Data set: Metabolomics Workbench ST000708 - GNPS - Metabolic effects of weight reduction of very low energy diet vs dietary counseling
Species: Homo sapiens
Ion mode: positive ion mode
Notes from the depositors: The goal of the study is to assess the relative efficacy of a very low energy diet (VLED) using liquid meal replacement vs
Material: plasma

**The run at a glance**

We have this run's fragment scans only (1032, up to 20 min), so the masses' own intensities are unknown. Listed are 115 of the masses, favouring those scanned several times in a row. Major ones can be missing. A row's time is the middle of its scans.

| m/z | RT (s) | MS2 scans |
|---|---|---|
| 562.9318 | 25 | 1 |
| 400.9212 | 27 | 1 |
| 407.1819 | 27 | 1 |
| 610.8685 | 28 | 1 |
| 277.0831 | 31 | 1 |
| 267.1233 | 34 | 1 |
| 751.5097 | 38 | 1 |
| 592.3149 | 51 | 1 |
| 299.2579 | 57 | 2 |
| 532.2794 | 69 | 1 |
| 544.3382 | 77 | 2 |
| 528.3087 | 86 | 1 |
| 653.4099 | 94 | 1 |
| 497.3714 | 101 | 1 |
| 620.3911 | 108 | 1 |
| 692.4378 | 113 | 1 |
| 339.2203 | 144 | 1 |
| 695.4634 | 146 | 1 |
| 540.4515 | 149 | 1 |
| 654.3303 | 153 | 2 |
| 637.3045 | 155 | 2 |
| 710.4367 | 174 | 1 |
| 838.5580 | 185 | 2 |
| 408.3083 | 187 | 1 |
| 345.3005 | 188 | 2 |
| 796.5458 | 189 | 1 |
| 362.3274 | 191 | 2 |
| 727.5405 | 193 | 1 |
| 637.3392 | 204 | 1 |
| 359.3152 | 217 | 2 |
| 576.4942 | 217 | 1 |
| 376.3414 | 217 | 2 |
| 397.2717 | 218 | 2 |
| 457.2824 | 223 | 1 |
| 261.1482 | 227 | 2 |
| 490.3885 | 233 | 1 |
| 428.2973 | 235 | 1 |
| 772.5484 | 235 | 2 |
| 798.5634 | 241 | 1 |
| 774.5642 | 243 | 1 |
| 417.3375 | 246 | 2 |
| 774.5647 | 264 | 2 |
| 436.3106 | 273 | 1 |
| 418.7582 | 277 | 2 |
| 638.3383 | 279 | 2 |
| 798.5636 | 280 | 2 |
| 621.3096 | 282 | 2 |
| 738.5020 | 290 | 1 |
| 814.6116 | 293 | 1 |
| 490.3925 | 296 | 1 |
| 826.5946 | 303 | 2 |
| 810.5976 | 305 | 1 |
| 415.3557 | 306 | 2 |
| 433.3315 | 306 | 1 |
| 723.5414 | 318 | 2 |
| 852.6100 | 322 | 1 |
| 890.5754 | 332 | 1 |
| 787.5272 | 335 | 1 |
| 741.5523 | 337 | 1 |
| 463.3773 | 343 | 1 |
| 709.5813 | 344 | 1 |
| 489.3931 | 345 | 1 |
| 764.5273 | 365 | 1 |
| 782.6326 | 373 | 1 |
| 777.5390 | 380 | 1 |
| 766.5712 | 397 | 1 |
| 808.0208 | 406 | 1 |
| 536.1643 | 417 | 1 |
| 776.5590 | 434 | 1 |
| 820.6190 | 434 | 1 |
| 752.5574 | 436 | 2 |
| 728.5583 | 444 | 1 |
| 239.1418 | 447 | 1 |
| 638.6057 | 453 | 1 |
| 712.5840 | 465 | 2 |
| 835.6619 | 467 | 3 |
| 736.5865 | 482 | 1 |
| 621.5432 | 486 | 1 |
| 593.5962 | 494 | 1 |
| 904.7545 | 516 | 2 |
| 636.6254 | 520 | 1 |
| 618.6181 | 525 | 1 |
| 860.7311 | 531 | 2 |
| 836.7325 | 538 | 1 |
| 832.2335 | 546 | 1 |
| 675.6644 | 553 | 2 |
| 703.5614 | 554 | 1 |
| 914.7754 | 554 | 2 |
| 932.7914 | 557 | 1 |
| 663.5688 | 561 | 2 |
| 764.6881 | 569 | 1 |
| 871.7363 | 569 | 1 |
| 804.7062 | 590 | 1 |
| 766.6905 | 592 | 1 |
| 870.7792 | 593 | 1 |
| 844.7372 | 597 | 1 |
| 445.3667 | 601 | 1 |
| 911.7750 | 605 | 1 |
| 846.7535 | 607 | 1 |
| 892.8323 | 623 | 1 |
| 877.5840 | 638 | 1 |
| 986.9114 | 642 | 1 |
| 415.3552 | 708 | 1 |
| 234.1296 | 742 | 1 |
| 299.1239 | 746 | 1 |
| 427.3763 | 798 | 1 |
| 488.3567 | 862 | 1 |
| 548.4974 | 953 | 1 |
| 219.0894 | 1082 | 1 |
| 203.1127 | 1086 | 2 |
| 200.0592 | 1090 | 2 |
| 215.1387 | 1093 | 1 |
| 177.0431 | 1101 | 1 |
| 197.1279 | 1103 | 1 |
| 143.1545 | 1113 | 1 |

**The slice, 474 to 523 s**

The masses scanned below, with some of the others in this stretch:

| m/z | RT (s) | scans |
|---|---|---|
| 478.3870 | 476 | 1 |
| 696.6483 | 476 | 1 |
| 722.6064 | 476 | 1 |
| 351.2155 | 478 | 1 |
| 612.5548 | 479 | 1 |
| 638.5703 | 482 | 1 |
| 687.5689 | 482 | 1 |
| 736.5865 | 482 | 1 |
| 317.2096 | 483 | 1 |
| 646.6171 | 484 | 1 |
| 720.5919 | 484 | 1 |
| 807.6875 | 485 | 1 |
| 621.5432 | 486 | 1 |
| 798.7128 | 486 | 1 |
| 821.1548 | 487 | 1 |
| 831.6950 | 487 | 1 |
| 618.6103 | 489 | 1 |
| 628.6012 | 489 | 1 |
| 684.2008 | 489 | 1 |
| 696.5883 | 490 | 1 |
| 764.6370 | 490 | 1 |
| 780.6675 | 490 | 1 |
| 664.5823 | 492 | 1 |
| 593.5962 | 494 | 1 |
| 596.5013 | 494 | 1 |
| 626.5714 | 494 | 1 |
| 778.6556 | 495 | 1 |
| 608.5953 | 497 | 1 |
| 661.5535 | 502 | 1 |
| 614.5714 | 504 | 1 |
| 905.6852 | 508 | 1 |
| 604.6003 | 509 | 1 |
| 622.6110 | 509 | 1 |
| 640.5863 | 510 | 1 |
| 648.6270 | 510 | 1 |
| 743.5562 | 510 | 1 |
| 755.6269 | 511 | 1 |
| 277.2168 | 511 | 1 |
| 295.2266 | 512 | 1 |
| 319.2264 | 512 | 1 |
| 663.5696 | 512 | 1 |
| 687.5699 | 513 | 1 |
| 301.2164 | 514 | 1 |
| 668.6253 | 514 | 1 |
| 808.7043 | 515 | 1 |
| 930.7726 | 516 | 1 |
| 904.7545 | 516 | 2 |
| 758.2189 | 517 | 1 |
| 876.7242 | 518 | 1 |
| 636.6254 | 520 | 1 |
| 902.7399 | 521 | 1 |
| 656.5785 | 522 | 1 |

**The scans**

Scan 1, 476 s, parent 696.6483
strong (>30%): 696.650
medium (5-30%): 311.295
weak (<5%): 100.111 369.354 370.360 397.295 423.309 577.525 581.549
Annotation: Tentative composition C43H86NO5+. Confidence 0.68.
Peak assignments: m/z 311.295 C20H39O2+ | m/z 369.354 C27H45+ | m/z 581.549 C37H73O4+ (C6H13NO lost) | m/z 696.650 C43H86NO5+ (precursor)
Candidates, with the chance of each: 0.41 2-hydroxyethyl-methyl-bis(2-octadecanoyloxyethyl)azanium, CCCCCCCCCCCCCCCCCC(=O)OCC[N+](C)(CCO)CCOC(=O)CCCCCCCCCCCCCCCCC as [M]+ | 0.04 CCCCCCCCCCCCCCCCCC(=O)OCCN(CCCO)CCOC(=O)CCCCCCCCCCCCCCCCC as [M+H]+ | 0.55 other

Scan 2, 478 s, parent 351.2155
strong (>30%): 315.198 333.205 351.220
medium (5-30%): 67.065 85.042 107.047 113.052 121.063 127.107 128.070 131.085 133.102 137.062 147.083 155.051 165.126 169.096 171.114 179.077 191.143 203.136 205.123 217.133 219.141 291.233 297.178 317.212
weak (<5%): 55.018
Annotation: Mass differences fit H2O to 333.205. Fragments with one fitting formula: 133.102 C10H13+, 131.085 C10H11+, 55.018 C3H3O+.

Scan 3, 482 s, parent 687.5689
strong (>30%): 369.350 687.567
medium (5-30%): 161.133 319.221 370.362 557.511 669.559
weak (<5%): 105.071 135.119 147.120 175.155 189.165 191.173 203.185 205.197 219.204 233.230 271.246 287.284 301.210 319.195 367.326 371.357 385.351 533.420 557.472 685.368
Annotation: Ion C47H75O3+, likely [M+H]+ of C47H74O3; structure open. Confidence 0.86. Likely class: Steroids and steroid derivatives.
Peak assignments: m/z 161.133 C12H17+ | m/z 189.165 C14H21+ | m/z 369.350 C27H45+ | m/z 370.362 C27H46+• | m/z 557.472 C40H61O+ (C7H14O2 lost) | m/z 557.511 C41H65+ (C6H10O3 lost) | m/z 669.559 C47H73O2+ (H2O lost) | m/z 687.567 C47H75O3+ (precursor)

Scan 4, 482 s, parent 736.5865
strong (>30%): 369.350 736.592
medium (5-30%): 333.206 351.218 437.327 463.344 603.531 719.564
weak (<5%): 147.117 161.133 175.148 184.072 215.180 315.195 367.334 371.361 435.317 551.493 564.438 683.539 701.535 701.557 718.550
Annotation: Ion C47H78NO5+, likely [M+NH4]+ of C47H74O5; structure open. Confidence 0.88. Likely class: Steroids and steroid derivatives.
Peak assignments: m/z 315.195 C20H27O3+ | m/z 333.206 C20H29O4+ | m/z 351.218 C20H31O5+ | m/z 369.350 C27H45+ | m/z 437.327 C26H45O5+ | m/z 463.344 C28H47O5+ | m/z 603.531 C39H71O4+ (C8H7NO lost) | m/z 719.564 C47H75O5+ (NH3 lost) | m/z 736.592 C47H78NO5+ (precursor)

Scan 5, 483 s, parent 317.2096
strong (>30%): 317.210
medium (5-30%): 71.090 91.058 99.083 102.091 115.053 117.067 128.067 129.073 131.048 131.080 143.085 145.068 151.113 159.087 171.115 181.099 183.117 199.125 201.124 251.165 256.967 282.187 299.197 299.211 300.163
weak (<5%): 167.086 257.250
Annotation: Tentative composition C20H29O3+.

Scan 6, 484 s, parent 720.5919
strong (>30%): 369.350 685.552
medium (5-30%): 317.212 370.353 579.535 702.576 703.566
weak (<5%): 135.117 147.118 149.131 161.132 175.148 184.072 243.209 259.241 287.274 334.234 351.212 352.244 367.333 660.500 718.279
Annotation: Tentatively CCCCCC(O)C=CC1C(=O)C=CC1CC=CCCCC(=O)OC1CCC2(C)C(=CCC3C2CCC2(C)C(C(C)CCCC(C)C)CCC32)C1 (C47H74O4, [M+NH4]+). Confidence 0.58. Likely class: Steroids and steroid derivatives.
Peak assignments: m/z 317.212 C20H29O3+ | m/z 369.350 C27H45+ | m/z 579.535 C37H71O4+ (C10H7N lost) | m/z 685.552 C47H73O3+ (H2O + NH3 lost) | m/z 703.566 C47H75O4+ (NH3 lost)
Candidates for C47H74O4 [M+NH4]+, with the chance of each: 0.58 CCCCCC(O)C=CC1C(=O)C=CC1CC=CCCCC(=O)OC1CCC2(C)C(=CCC3C2CCC2(C)C(C(C)CCCC(C)C)CCC32)C1 | 0.42 other

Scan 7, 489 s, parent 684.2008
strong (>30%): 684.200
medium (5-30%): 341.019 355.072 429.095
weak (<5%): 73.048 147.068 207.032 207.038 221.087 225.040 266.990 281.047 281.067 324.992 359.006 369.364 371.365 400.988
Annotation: Reads as siloxane background ion. Confidence 0.95.

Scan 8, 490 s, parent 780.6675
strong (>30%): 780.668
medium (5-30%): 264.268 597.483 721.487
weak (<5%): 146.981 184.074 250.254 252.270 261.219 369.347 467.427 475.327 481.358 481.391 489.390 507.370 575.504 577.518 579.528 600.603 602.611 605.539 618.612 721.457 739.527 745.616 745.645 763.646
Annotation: Tentative composition C47H90NO7+.

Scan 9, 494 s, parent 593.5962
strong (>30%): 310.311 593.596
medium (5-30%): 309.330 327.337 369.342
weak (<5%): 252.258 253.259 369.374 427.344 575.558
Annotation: Tentative composition C38H77N2O2+. This spectrum alone may not be enough to confirm it. Confidence 0.76.
Peak assignments: m/z 310.311 C20H40NO+ | m/z 327.337 C20H43N2O+ | m/z 593.596 C38H77N2O2+ (precursor)
Candidates for C38H76N2O2 [M+H]+, with the chance of each: 0.47 CCCCCCCCCCCCCCCCCC(=O)NCCNC(=O)CCCCCCCCCCCCCCCCC | 0.53 other

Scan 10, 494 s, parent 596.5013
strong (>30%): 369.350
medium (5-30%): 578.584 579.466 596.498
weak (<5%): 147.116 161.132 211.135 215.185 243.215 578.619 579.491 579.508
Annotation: Candidate ion formulas, none certain: C39H66NO3+ 0.34.

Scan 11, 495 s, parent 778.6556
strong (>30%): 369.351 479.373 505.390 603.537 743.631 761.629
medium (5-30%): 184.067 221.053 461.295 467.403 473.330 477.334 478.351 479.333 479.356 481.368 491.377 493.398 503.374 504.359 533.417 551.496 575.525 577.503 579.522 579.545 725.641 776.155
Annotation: Tentative composition C47H88NO7+. Confidence 0.64.
Peak assignments: m/z 369.351 C27H45+ | m/z 478.351 C28H48NO5+ | m/z 479.373 C29H51O5+ | m/z 505.390 C31H53O5+ | m/z 533.417 C33H57O5+ | m/z 575.525 C34H71O6+ | m/z 577.503 C33H69O7+ | m/z 603.537 C39H71O4+ (C8H17NO3 lost) | m/z 761.629 C47H85O7+ (NH3 lost)

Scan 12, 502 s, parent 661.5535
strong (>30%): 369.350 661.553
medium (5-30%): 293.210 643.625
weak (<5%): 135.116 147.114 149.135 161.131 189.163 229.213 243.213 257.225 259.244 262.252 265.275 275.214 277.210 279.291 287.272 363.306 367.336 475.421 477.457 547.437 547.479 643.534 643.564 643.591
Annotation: Tentative composition C45H73O3+. Confidence 0.59.
Peak assignments: m/z 287.272 C21H35+ | m/z 293.210 C18H29O3+ | m/z 363.306 C27H39+ | m/z 367.336 C27H43+ | m/z 369.350 C27H45+ | m/z 661.553 C45H73O3+ (precursor)
Candidates for C45H72O3 [M+H]+, with the chance of each: 0.11 CCCCCCCCCC(C)Oc1ccc(C(=O)OC2CCC3(C)C(=CCC4C3CCC3(C)C(C(C)CCCC(C)C)CCC43)C2)cc1 | 0.89 other

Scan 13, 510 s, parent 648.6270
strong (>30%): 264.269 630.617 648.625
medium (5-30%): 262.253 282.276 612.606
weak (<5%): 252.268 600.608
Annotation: A weak lead: Cer 42:2;O2, C42H81NO3, [M+H]+. Confidence 0.55.
Peak assignments: m/z 262.253 C18H32N+ | m/z 264.269 C18H34N+ | m/z 612.606 C42H78NO+ (2 H2O lost) | m/z 630.617 C42H80NO2+ (H2O lost) | m/z 648.625 C42H82NO3+ (precursor)

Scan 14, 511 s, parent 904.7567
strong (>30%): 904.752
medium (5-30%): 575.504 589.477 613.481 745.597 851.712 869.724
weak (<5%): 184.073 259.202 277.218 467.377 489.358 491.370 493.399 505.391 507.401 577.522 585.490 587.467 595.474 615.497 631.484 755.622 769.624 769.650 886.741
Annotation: Mass differences fit H2O + NH3 to 869.724. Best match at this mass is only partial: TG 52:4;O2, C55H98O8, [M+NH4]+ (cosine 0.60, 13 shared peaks).

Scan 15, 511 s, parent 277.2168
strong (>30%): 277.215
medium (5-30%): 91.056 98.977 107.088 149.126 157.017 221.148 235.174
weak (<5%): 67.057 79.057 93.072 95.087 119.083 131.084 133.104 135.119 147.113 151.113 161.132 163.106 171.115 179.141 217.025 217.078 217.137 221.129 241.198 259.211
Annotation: Tentative composition C18H29O2+.

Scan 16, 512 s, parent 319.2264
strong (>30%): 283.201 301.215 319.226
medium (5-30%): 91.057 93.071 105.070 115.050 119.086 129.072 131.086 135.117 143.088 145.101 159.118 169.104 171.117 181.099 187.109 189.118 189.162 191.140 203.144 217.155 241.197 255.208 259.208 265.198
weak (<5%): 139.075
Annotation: Tentative composition C20H31O3+. Another ion of the same compound would help confirm this. Confidence 0.86.
Peak assignments: m/z 105.070 C8H9+ | m/z 119.086 C9H11+ | m/z 131.086 C10H11+ (C10H20O3 lost) | m/z 135.117 C10H15+ (C10H16O3 lost) | m/z 139.075 C8H11O2+ (C12H20O lost) | m/z 145.101 C11H13+ (C9H18O3 lost) | m/z 159.118 C12H15+ (C8H16O3 lost) | m/z 171.117 C13H15+ (C7H16O3 lost) | m/z 203.144 C14H19O+ (C6H12O2 lost) | m/z 301.215 C20H29O2+ (H2O lost) | m/z 319.226 C20H31O3+ (precursor)

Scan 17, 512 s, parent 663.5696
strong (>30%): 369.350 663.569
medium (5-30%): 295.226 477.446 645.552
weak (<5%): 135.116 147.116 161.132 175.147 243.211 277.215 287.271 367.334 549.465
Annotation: Ion C45H75O3+, likely [M+H]+ of C45H74O3; structure open. Confidence 0.98. Likely class: Steroids and steroid derivatives.
Peak assignments: m/z 277.215 C18H29O2+ | m/z 295.226 C18H31O3+ | m/z 369.350 C27H45+ | m/z 477.446 C35H57+ (C10H18O3 lost) | m/z 549.465 C38H61O2+ (C7H14O lost) | m/z 663.569 C45H75O3+ (precursor)
Candidates for C45H74O3 [M+H]+, with the chance of each: 0.14 CCCCCc1oc(CCCCCCC(=O)OC2CCC3(C)C(=CCC4C3CCC3(C)C(C(C)CCCC(C)C)CCC43)C2)c(C)c1C | 0.86 other

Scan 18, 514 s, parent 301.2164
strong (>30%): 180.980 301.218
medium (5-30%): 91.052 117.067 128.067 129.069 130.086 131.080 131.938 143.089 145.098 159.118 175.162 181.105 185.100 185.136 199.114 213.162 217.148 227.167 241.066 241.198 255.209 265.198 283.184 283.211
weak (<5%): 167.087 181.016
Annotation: The ion is C20H29O2+. Much of the strong signal is not assigned to this ion.

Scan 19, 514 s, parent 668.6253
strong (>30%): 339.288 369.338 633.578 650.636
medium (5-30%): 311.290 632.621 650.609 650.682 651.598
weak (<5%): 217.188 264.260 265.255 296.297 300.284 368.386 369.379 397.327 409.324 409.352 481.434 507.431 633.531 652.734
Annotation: Candidate ion formulas, none certain: C40H82N3O4+ 0.44.

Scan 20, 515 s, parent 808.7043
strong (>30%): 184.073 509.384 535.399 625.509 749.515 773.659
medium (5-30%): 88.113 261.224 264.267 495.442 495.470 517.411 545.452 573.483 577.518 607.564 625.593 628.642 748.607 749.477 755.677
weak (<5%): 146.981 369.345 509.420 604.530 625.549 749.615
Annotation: Mass differences fit C6H12O6 to 628.642. Fragments with one fitting formula: 88.113 C5H14N+.

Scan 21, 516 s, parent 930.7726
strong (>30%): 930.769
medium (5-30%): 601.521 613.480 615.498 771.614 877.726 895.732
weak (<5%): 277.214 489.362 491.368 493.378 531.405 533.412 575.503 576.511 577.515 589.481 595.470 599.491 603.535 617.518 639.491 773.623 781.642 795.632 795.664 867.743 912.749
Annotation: The ion is C57H104NO8+. Confidence 0.94. Likely class: Glycerolipids.
Peak assignments: m/z 491.368 C37H47+ | m/z 531.405 C33H55O5+ | m/z 601.521 C39H69O4+ | m/z 603.535 C39H71O4+ | m/z 613.480 C39H65O5+ | m/z 615.498 C39H67O5+ | m/z 771.614 C48H83O7+ (C9H21NO lost) | m/z 877.726 C57H97O6+ (2 H2O + NH3 lost) | m/z 930.769 C57H104NO8+ (precursor)

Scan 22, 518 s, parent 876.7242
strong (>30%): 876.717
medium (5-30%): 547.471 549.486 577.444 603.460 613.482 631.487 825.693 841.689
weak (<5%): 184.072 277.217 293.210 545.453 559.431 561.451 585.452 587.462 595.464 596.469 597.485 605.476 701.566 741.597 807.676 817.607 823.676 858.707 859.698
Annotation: Mass differences fit NH3 to 859.698, H2O + NH3 to 841.689.

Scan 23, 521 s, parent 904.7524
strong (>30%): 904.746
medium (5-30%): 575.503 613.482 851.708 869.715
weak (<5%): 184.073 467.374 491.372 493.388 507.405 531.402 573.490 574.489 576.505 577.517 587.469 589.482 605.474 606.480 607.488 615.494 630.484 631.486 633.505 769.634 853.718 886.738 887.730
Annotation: Mass differences fit NH3 to 887.730, H2O + NH3 to 869.715. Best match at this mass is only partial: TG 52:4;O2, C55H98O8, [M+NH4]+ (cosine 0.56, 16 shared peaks).

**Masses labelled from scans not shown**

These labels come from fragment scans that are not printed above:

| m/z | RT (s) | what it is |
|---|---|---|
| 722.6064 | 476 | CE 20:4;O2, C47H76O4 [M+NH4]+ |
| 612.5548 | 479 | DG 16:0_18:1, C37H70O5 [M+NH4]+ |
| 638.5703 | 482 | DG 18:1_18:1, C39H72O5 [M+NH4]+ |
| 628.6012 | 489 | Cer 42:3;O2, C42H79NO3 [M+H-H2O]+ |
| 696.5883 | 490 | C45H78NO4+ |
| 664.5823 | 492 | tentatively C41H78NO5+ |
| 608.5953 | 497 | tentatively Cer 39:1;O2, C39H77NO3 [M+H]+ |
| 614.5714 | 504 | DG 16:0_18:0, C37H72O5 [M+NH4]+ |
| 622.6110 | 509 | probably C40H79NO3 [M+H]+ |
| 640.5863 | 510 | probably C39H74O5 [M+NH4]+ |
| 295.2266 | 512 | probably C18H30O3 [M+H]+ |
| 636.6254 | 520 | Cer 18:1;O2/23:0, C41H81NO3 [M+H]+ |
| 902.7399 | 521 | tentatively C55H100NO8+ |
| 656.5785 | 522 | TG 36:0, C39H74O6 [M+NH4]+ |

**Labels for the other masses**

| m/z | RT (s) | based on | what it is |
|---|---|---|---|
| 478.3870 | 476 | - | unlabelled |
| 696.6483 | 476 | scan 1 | tentatively C43H86NO5+ |
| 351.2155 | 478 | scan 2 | unlabelled |
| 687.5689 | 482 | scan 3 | probably C47H74O3 [M+H]+ |
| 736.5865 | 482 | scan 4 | probably C47H74O5 [M+NH4]+ |
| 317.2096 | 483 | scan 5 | tentatively C20H29O3+ |
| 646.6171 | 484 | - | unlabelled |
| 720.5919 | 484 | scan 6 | tentatively CCCCCC(O)C=CC1C(=O)C=CC1CC=CCCCC(=O)OC1CCC2(C)C(=CCC3C2CCC2(C)C(C(C)CCCC(C)C)CCC32)C1, C47H74O4 [M+NH4]+ |
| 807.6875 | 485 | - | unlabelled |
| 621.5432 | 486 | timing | probably [M+H]+ of the molecule that gives 638.5703 (DG 18:1_18:1) |
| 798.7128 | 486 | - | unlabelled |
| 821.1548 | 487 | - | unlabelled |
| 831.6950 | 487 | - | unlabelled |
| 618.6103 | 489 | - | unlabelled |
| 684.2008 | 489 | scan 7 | probably a siloxane background ion |
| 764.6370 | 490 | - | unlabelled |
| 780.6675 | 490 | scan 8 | tentatively C47H90NO7+ |
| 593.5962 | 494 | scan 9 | tentatively C38H77N2O2+ |
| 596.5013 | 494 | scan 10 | unlabelled |
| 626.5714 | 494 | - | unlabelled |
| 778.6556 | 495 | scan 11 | tentatively C47H88NO7+ |
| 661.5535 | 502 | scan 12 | tentatively C45H73O3+ |
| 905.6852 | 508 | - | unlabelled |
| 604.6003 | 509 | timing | probably [M+H-H2O]+ of the molecule that gives 622.6110 (C40H79NO3) |
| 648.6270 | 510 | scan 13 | tentatively Cer 42:2;O2, C42H81NO3 [M+H]+ |
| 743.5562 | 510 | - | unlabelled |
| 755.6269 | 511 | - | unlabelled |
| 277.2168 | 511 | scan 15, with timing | probably [M+H-H2O]+ of the molecule that gives 295.2266 (C18H30O3) |
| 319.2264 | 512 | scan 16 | tentatively C20H31O3+ |
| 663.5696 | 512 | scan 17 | probably C45H74O3 [M+H]+ |
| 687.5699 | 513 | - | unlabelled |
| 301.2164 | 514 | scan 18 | probably C20H29O2+ (the spectrum may be mixed) |
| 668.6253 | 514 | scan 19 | unlabelled |
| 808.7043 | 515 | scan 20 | unlabelled |
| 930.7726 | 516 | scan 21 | C57H104NO8+ |
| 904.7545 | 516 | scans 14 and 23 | unlabelled |
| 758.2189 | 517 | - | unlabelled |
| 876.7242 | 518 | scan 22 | unlabelled |

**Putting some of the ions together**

- At 482 s, 2 masses probably come from one molecule, DG 18:1_18:1 (C39H72O5): 638.5703 [M+NH4]+ and 621.5432 [M+H]+.
- At 509 s, 2 masses probably come from one molecule, C40H79NO3: 622.6110 [M+H]+ and 604.6003 [M+H-H2O]+.
- At 512 s, 2 masses probably come from one molecule, C18H30O3: 295.2266 [M+H]+ and 277.2168 [M+H-H2O]+.